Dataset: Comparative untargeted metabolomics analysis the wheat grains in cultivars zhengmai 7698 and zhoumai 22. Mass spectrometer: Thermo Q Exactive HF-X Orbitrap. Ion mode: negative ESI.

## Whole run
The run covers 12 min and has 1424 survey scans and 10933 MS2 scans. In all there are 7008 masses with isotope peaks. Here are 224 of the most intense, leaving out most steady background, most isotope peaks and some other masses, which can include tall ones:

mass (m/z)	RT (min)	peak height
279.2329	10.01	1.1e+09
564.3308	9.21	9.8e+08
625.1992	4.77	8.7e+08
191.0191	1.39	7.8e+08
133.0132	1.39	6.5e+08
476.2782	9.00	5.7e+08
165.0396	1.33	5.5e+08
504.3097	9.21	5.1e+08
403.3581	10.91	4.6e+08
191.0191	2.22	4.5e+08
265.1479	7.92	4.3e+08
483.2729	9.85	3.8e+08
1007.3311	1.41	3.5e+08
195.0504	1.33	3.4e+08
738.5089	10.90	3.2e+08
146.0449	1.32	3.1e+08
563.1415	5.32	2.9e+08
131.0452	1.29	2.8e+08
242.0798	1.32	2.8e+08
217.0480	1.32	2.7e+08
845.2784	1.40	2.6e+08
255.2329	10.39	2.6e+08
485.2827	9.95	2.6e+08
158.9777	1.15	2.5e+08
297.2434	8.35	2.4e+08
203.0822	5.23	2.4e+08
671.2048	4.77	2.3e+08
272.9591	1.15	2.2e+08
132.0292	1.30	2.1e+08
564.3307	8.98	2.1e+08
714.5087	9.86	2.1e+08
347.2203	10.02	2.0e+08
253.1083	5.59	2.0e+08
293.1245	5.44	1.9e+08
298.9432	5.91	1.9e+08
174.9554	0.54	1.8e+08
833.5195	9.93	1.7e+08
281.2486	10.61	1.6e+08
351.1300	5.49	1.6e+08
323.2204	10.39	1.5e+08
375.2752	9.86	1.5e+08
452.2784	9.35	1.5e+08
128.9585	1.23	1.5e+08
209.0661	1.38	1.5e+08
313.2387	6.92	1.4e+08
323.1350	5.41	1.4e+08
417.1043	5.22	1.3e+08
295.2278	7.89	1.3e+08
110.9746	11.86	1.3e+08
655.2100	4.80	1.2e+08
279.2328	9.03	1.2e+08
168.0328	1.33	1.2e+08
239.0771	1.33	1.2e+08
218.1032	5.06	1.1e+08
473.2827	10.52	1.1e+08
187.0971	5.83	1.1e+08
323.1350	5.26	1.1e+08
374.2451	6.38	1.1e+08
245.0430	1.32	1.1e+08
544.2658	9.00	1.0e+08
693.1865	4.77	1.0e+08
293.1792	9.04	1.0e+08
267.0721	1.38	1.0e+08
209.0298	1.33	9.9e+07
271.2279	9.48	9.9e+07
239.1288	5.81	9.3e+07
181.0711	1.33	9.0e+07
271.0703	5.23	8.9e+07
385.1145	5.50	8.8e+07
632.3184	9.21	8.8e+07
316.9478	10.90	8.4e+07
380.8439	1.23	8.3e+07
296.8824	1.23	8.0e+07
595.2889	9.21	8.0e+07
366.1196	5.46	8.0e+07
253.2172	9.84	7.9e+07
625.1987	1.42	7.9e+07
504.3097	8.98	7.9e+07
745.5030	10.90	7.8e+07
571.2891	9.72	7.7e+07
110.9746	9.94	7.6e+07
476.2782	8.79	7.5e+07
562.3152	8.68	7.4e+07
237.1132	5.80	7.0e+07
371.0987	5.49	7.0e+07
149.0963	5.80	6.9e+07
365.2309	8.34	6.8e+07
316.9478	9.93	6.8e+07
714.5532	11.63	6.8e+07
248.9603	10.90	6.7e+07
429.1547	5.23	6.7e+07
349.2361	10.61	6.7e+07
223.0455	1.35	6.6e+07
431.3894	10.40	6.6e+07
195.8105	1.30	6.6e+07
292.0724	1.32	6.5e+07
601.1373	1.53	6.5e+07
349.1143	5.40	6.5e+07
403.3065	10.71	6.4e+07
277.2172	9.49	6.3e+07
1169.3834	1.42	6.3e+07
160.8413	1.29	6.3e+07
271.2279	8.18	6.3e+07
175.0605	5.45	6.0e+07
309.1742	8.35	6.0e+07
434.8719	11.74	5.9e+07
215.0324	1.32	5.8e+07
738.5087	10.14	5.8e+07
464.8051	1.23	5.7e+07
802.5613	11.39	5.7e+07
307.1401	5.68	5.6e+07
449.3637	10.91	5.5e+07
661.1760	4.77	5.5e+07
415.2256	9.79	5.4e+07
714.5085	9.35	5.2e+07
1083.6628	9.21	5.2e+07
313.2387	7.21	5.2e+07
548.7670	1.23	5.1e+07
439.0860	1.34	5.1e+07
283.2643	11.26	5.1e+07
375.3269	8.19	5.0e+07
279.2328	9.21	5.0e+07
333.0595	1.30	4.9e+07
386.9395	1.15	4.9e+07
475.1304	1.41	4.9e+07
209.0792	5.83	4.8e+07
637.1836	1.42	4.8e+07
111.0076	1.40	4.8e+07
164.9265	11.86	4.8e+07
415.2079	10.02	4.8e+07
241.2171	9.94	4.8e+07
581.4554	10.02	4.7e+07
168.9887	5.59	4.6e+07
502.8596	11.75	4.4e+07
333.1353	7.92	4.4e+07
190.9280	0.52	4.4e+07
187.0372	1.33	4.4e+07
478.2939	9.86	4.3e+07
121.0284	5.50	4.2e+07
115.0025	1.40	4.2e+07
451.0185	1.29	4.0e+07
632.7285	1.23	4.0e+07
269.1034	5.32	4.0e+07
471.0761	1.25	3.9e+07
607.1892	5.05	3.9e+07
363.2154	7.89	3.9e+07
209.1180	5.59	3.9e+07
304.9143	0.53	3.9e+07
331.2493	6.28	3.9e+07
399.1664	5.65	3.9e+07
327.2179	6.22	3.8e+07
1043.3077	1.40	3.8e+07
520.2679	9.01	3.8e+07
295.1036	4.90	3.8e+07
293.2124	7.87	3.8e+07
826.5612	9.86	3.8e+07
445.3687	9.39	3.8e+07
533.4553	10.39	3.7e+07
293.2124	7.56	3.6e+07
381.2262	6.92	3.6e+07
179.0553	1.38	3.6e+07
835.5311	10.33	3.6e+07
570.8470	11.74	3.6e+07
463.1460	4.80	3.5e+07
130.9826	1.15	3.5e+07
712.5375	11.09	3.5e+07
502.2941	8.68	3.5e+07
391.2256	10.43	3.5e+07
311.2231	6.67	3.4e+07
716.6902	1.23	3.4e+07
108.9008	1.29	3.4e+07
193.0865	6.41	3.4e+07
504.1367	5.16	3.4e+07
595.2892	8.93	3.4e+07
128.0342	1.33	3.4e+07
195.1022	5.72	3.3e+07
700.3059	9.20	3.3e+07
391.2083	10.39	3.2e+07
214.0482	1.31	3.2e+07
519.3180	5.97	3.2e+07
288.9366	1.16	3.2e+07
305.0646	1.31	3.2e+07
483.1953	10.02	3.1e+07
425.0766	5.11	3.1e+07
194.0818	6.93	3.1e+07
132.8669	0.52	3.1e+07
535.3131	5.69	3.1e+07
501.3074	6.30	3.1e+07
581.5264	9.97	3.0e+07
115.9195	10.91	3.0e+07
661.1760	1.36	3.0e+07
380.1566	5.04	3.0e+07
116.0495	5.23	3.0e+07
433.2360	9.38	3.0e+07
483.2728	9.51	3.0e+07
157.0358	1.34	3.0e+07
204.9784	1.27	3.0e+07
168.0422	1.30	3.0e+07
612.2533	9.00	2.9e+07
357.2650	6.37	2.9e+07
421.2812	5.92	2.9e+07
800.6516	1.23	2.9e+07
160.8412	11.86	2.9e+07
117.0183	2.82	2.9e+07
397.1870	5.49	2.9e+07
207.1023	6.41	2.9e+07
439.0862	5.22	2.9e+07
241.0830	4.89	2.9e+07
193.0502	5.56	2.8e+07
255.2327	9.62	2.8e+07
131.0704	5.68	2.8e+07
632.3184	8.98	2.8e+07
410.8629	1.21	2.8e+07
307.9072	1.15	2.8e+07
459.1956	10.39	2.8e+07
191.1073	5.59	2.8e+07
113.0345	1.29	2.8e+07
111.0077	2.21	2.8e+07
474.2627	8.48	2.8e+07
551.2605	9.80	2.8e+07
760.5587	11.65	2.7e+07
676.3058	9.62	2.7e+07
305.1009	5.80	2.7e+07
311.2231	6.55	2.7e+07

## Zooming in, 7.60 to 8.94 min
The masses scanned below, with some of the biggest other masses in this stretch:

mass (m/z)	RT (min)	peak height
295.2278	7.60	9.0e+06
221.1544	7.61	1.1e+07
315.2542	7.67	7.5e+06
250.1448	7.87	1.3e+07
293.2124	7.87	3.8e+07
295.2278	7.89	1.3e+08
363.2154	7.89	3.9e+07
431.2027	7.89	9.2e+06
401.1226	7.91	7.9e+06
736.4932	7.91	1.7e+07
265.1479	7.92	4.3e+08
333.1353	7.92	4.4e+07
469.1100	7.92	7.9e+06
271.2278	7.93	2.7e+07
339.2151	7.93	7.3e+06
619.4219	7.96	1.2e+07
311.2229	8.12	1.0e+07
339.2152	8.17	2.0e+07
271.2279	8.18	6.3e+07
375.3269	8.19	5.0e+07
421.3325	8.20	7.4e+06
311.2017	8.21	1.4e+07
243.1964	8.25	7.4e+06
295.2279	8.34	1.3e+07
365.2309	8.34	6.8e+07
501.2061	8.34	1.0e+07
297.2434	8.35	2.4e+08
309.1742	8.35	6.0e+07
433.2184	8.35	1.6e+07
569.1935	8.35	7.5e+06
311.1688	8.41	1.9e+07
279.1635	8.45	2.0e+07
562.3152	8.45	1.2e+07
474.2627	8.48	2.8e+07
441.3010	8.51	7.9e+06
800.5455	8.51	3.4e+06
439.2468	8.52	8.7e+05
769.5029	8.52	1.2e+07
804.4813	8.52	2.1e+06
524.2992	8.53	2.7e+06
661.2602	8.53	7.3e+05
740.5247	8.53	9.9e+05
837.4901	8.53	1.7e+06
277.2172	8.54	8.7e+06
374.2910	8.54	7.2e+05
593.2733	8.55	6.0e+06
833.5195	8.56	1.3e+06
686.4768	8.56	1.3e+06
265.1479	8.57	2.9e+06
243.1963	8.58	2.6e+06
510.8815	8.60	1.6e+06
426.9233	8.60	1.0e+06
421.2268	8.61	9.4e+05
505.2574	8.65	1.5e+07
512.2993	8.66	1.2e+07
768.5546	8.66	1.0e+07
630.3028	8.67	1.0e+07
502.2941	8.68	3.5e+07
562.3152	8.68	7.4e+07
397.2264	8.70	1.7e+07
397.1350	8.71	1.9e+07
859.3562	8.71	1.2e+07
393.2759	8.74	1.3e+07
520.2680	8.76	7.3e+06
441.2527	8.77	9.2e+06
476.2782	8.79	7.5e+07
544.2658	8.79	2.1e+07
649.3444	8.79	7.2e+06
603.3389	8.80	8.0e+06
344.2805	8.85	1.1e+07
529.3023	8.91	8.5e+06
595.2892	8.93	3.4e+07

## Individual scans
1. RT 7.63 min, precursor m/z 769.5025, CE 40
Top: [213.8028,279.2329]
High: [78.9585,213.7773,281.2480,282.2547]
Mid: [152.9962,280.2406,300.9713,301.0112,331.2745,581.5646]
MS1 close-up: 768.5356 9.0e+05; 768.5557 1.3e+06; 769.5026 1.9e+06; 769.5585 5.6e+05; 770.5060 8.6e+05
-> PG 18:2_18:2, C42H75O10P, [M-H]-; phosphatidylglycerol (or its isomer BMP) by its class-specific fragments.
Peaks: 78.9585 O3P- | 281.2480 C18H33O2-

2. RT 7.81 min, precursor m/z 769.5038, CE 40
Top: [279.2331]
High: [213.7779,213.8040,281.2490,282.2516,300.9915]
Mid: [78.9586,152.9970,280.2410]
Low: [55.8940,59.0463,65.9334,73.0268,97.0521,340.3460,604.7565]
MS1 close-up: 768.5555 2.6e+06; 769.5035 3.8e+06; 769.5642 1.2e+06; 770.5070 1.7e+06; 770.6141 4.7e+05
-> The ion is C42H74O10P-. A better scan would help confirm this.

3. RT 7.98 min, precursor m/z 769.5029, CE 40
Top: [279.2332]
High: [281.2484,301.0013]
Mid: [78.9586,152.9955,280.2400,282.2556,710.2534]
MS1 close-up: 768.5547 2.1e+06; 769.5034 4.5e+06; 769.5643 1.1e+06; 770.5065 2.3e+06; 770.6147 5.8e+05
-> Level 3: PG 18:2_18:2 | C42H75O10P | [M-H]-.
Peaks: 78.9586 O3P- | 152.9955 C3H6O5P-

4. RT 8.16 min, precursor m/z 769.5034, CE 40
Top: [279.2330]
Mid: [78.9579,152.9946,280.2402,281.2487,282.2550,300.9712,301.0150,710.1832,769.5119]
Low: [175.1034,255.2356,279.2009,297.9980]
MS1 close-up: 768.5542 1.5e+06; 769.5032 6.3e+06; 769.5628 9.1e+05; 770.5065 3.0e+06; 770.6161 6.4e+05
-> [M-H]- of PG 18:2_18:2, C42H75O10P (rule-based lipid annotation). Chain lengths come from the fragments; sn-positions and double-bond positions are open.
Peaks: 78.9579 O3P- | 152.9946 C3H6O5P-

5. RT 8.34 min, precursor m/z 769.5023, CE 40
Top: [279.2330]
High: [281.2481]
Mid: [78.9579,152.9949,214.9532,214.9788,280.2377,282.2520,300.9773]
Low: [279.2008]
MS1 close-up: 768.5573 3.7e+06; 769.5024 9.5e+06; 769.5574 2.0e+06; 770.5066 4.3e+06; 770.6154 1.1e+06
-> Fragments are those of a phosphatidylglycerol (or its isomer BMP). Mass fits PG 18:2_18:2, C42H75O10P, as [M-H]-.
Peaks: 78.9579 O3P- | 152.9949 C3H6O5P- | 281.2481 C18H33O2-

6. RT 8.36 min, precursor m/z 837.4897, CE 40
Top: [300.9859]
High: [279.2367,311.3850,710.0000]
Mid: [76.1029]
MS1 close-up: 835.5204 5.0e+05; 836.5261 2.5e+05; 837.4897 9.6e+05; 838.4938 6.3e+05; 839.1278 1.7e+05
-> This mass peaks at the same time as that of scan 1, and together they fit one molecule, C42H75O10P, as [M-H]- there and [M-H+HCOONa]- here. The ion is then C43H75NaO12P-.

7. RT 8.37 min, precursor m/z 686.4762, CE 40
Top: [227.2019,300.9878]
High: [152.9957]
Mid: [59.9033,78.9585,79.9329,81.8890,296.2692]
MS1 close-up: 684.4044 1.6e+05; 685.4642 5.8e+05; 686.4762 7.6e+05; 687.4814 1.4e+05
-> Ion formula probably C37H69NO8P-.

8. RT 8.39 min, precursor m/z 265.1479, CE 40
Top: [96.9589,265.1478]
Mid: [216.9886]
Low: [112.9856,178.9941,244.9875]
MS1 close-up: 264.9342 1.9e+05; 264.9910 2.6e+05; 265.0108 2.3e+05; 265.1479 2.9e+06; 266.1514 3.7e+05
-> Likely Dodecyl sulfate, CCCCCCCCCCCCOS(=O)(=O)O or a close isomer (C12H26O4S, [M-H]-). Confidence 0.89.
Peaks: 96.9589 HO4S- | 265.1478 C12H25O4S- precursor

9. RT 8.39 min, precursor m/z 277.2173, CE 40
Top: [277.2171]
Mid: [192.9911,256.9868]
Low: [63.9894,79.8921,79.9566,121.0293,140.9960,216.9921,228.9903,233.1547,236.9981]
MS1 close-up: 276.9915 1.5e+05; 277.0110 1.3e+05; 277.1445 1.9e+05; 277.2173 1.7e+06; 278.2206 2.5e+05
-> The ion is C18H29O2-. A better scan would help confirm this.

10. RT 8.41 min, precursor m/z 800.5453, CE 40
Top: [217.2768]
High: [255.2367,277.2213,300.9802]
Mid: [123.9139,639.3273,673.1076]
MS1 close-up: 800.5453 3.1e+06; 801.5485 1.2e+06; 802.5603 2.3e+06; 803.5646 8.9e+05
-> Ion formula probably C43H79NO10P-. Some main peaks are unassigned, so the spectrum may be mixed.

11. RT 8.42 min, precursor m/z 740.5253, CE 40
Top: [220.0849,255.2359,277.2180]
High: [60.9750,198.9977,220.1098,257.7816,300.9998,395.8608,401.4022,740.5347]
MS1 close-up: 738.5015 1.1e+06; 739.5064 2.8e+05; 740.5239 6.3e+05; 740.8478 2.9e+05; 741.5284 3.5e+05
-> Ion formula probably C41H75NO8P-.

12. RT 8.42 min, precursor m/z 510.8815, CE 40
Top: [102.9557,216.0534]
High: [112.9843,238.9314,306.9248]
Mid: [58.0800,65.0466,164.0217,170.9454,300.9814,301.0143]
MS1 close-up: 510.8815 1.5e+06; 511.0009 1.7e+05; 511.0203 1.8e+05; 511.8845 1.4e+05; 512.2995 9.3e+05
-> Reads as inorganic or metal-containing ion. Confidence 0.80.

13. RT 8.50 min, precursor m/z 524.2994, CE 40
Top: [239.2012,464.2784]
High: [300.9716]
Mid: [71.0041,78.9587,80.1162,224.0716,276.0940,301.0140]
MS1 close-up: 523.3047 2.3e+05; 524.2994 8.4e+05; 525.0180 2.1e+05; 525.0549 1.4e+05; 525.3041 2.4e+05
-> Lipid: LPC 15:1 (C23H46NO7P, [M+HCOO]-).
Peaks: 78.9587 O3P- | 239.2012 C15H27O2-

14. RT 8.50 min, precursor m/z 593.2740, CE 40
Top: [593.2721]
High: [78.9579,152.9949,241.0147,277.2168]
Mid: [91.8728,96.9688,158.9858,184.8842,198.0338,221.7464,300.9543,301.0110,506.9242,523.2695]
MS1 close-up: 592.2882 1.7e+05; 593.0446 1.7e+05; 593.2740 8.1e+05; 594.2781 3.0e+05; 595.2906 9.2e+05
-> Likely formula C27H47O12P ([M-H]-, ion C27H46O12P-). Confidence 0.95. Class: Glycerophospholipids.
Peaks: 78.9579 O3P- | 96.9688 H2O4P- | 152.9949 C3H6O5P- | 277.2168 C18H29O2- | 301.0110 C11H10O8P- | 593.2721 C27H46O12P- precursor

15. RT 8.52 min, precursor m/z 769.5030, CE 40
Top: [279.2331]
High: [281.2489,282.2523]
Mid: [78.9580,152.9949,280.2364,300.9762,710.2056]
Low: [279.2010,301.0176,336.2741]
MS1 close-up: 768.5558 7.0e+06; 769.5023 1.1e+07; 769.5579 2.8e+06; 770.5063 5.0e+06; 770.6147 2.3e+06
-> Level 3: PG 18:2_18:2 | C42H75O10P | [M-H]-.
Peaks: 78.9580 O3P- | 152.9949 C3H6O5P-

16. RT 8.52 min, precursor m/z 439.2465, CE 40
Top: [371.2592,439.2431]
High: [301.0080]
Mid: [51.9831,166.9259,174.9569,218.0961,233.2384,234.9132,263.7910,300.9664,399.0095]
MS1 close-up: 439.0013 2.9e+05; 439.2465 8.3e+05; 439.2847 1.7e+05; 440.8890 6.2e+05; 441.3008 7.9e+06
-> Ion formula probably C25H36NaO5-. This ion alone may not settle the call.

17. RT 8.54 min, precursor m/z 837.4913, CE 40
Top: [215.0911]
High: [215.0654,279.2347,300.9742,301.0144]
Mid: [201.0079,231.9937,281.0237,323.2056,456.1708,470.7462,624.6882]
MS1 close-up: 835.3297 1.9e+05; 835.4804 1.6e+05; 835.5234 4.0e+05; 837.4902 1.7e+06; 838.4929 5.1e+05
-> This mass peaks at the same time as that of scan 1, and together they fit one molecule, C42H75O10P, as [M-H]- there and [M-H+HCOONa]- here. That would make the ion C43H75NaO12P-.
Peaks: 215.0911 C10H15O5- | 300.9742 C10H6O9P- | 323.2056 C15H31O7-

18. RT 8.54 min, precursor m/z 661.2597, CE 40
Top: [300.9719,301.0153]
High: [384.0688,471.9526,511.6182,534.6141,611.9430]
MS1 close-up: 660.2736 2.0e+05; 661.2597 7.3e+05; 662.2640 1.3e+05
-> Appears at about the same time as scan 14, and the two masses fit one molecule, C27H47O12P, as [M-H]- there and [M-H+HCOONa]- here. The ion is then C28H47NaO14P-.
Peaks: 300.9719 C8H7NaO9P-

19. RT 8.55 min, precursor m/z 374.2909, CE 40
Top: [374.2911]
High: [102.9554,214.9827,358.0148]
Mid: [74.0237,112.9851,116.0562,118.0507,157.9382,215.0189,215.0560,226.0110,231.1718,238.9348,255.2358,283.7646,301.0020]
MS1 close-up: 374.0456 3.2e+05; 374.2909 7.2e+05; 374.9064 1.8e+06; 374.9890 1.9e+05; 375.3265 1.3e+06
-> Unknown. The spectrum may be mixed.

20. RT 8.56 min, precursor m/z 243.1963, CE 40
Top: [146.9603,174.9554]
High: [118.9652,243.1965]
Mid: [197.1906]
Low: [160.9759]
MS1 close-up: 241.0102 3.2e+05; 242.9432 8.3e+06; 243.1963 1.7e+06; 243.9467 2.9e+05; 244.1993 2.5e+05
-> Reads as inorganic or metal-containing ion. Confidence 0.80. The spectrum may be mixed.

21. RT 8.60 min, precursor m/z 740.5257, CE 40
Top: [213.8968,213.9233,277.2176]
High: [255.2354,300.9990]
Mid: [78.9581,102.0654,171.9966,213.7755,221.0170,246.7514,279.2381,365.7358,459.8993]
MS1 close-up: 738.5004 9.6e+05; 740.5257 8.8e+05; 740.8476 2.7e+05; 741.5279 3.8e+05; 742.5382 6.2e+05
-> The ion is C41H75NO8P-. A better scan would help confirm this. Some main peaks are unassigned, so the spectrum may be mixed.

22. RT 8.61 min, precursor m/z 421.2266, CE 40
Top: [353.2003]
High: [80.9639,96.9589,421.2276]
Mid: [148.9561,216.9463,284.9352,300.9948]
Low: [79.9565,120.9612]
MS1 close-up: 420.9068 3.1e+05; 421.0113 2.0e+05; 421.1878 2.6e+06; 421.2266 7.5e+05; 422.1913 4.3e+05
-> Ion formula probably C20H37O7S-. The spectrum may be mixed.

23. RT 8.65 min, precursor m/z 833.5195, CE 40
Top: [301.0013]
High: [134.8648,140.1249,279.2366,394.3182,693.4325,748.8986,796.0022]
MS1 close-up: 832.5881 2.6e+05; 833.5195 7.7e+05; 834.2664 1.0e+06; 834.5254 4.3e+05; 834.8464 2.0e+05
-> Ion formula probably C43H78O13P-. Some main peaks are unassigned, so the spectrum may be mixed. The spectrum may be mixed.

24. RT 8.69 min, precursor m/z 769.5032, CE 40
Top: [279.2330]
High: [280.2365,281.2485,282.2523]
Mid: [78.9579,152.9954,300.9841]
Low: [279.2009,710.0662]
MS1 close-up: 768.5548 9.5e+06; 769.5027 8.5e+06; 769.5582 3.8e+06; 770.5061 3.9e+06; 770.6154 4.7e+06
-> PG 18:2_18:2, C42H75O10P, [M-H]-; phosphatidylglycerol (or its isomer BMP) by its class-specific fragments.
Peaks: 78.9579 O3P- | 152.9954 C3H6O5P-

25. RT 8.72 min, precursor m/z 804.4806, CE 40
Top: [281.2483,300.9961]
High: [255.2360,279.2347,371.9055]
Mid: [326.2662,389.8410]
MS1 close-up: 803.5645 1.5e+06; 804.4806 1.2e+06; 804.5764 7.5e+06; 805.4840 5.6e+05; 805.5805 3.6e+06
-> Ion formula probably C42H72NNaO10P-. This ion alone may not settle the call. The spectrum may be mixed.

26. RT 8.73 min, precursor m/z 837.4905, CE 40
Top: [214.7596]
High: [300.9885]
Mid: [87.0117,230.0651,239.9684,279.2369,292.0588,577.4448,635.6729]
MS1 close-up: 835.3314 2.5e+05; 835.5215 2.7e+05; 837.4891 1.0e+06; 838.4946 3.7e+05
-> This mass peaks at the same time as that of scan 1, and the two masses fit one molecule, C42H75O10P, as [M-H]- there and [M-H+HCOONa]- here. That would make the ion C43H75NaO12P-.

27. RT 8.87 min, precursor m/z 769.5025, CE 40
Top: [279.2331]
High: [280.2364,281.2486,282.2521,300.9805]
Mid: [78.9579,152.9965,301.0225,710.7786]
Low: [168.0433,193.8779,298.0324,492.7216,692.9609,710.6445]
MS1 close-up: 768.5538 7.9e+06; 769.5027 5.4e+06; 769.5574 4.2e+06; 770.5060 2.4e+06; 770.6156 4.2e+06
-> The ion is C42H74O10P-. A better scan would help confirm this.

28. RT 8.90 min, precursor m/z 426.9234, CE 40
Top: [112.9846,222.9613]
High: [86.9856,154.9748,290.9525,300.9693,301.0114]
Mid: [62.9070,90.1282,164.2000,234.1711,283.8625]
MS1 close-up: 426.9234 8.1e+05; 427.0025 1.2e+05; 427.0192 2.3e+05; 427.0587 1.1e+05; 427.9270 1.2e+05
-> Reads as inorganic or metal-containing ion. Confidence 0.80.

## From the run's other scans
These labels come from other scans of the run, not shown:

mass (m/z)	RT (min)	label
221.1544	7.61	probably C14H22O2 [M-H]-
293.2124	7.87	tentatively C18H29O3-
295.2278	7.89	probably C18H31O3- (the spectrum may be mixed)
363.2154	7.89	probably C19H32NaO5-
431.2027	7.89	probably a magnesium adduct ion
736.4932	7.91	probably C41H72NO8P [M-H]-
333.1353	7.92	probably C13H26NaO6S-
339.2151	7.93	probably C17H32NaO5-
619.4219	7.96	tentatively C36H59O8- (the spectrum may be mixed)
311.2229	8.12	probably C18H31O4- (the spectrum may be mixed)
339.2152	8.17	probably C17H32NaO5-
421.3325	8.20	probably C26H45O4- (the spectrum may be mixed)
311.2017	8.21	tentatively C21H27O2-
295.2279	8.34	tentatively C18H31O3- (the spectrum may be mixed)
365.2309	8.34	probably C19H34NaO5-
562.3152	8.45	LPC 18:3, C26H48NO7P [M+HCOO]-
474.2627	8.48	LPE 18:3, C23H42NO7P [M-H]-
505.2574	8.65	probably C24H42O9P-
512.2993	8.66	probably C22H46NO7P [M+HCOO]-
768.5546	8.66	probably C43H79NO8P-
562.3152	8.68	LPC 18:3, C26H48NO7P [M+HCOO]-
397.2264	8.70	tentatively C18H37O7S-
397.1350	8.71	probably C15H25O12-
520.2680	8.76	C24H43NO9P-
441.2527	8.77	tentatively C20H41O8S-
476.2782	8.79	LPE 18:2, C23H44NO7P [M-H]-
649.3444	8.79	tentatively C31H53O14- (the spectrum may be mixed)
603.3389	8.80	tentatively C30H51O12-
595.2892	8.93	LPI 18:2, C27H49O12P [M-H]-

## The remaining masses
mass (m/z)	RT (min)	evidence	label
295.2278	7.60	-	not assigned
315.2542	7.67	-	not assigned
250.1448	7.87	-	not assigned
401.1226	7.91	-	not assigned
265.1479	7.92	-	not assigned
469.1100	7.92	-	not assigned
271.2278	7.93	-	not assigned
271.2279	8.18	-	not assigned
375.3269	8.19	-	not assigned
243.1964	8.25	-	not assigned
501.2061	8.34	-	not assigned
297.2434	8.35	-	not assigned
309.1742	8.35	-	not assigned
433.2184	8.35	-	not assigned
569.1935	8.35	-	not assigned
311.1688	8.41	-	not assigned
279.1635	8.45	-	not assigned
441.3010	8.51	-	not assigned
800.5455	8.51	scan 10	tentatively C43H79NO10P- (the spectrum may be mixed)
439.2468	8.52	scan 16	tentatively C25H36NaO5-
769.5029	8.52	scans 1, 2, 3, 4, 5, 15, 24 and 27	PG 18:2_18:2 or its isomer BMP, C42H75O10P [M-H]-
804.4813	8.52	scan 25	tentatively C42H72NNaO10P- (the spectrum may be mixed)
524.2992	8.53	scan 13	LPC 15:1, C23H46NO7P [M+HCOO]-
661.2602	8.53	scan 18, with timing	probably [M-H+HCOONa]- of the molecule that gives 593.2733 (C27H47O12P)
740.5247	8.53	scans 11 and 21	tentatively C41H75NO8P-
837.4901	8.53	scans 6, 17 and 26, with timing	probably [M-H+HCOONa]- of the molecule that gives 769.5029 (PG 18:2_18:2 or its isomer BMP)
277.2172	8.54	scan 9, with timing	C18H29O2-, probably an in-source fragment of the molecule that gives 593.2733 (C27H47O12P)
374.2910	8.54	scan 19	not assigned
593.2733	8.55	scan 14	probably C27H47O12P [M-H]-
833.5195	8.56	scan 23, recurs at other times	tentatively C43H78O13P- (the spectrum may be mixed) (perhaps background, or a peak's tail)
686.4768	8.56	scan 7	tentatively C37H69NO8P-
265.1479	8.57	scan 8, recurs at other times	likely Dodecyl sulfate or an isomer, C12H26O4S [M-H]-, usually a lab contaminant (perhaps background, or a peak's tail)
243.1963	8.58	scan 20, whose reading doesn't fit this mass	not assigned
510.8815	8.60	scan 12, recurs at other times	probably an inorganic or metal-containing ion (perhaps background, or a peak's tail)
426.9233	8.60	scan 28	probably an inorganic or metal-containing ion
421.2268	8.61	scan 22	tentatively C20H37O7S- (the spectrum may be mixed)
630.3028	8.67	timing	probably [M+HCOO+HCOONa]- of the molecule that gives 562.3152 (LPC 18:3)
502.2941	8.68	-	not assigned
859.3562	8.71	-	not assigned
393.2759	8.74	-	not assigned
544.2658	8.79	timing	probably [M-H+HCOONa]- of the molecule that gives 476.2782 (LPE 18:2)
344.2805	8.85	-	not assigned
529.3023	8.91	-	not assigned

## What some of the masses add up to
- At 8.52 min, 2 masses probably come from one molecule, PG 18:2_18:2 or its isomer BMP (C42H75O10P): 769.5029 [M-H]- and 837.4901 [M-H+HCOONa]-.
- At 8.55 min, 3 masses probably come from one molecule, C27H47O12P: 593.2733 [M-H]-, 661.2602 [M-H+HCOONa]- and 277.2172 fragment.
- At 8.68 min, 2 masses probably come from one molecule, LPC 18:3 (C26H48NO7P): 562.3152 [M+HCOO]- and 630.3028 [M+HCOO+HCOONa]-.
- At 8.79 min, 2 masses probably come from one molecule, LPE 18:2 (C23H44NO7P): 476.2782 [M-H]- and 544.2658 [M-H+HCOONa]-.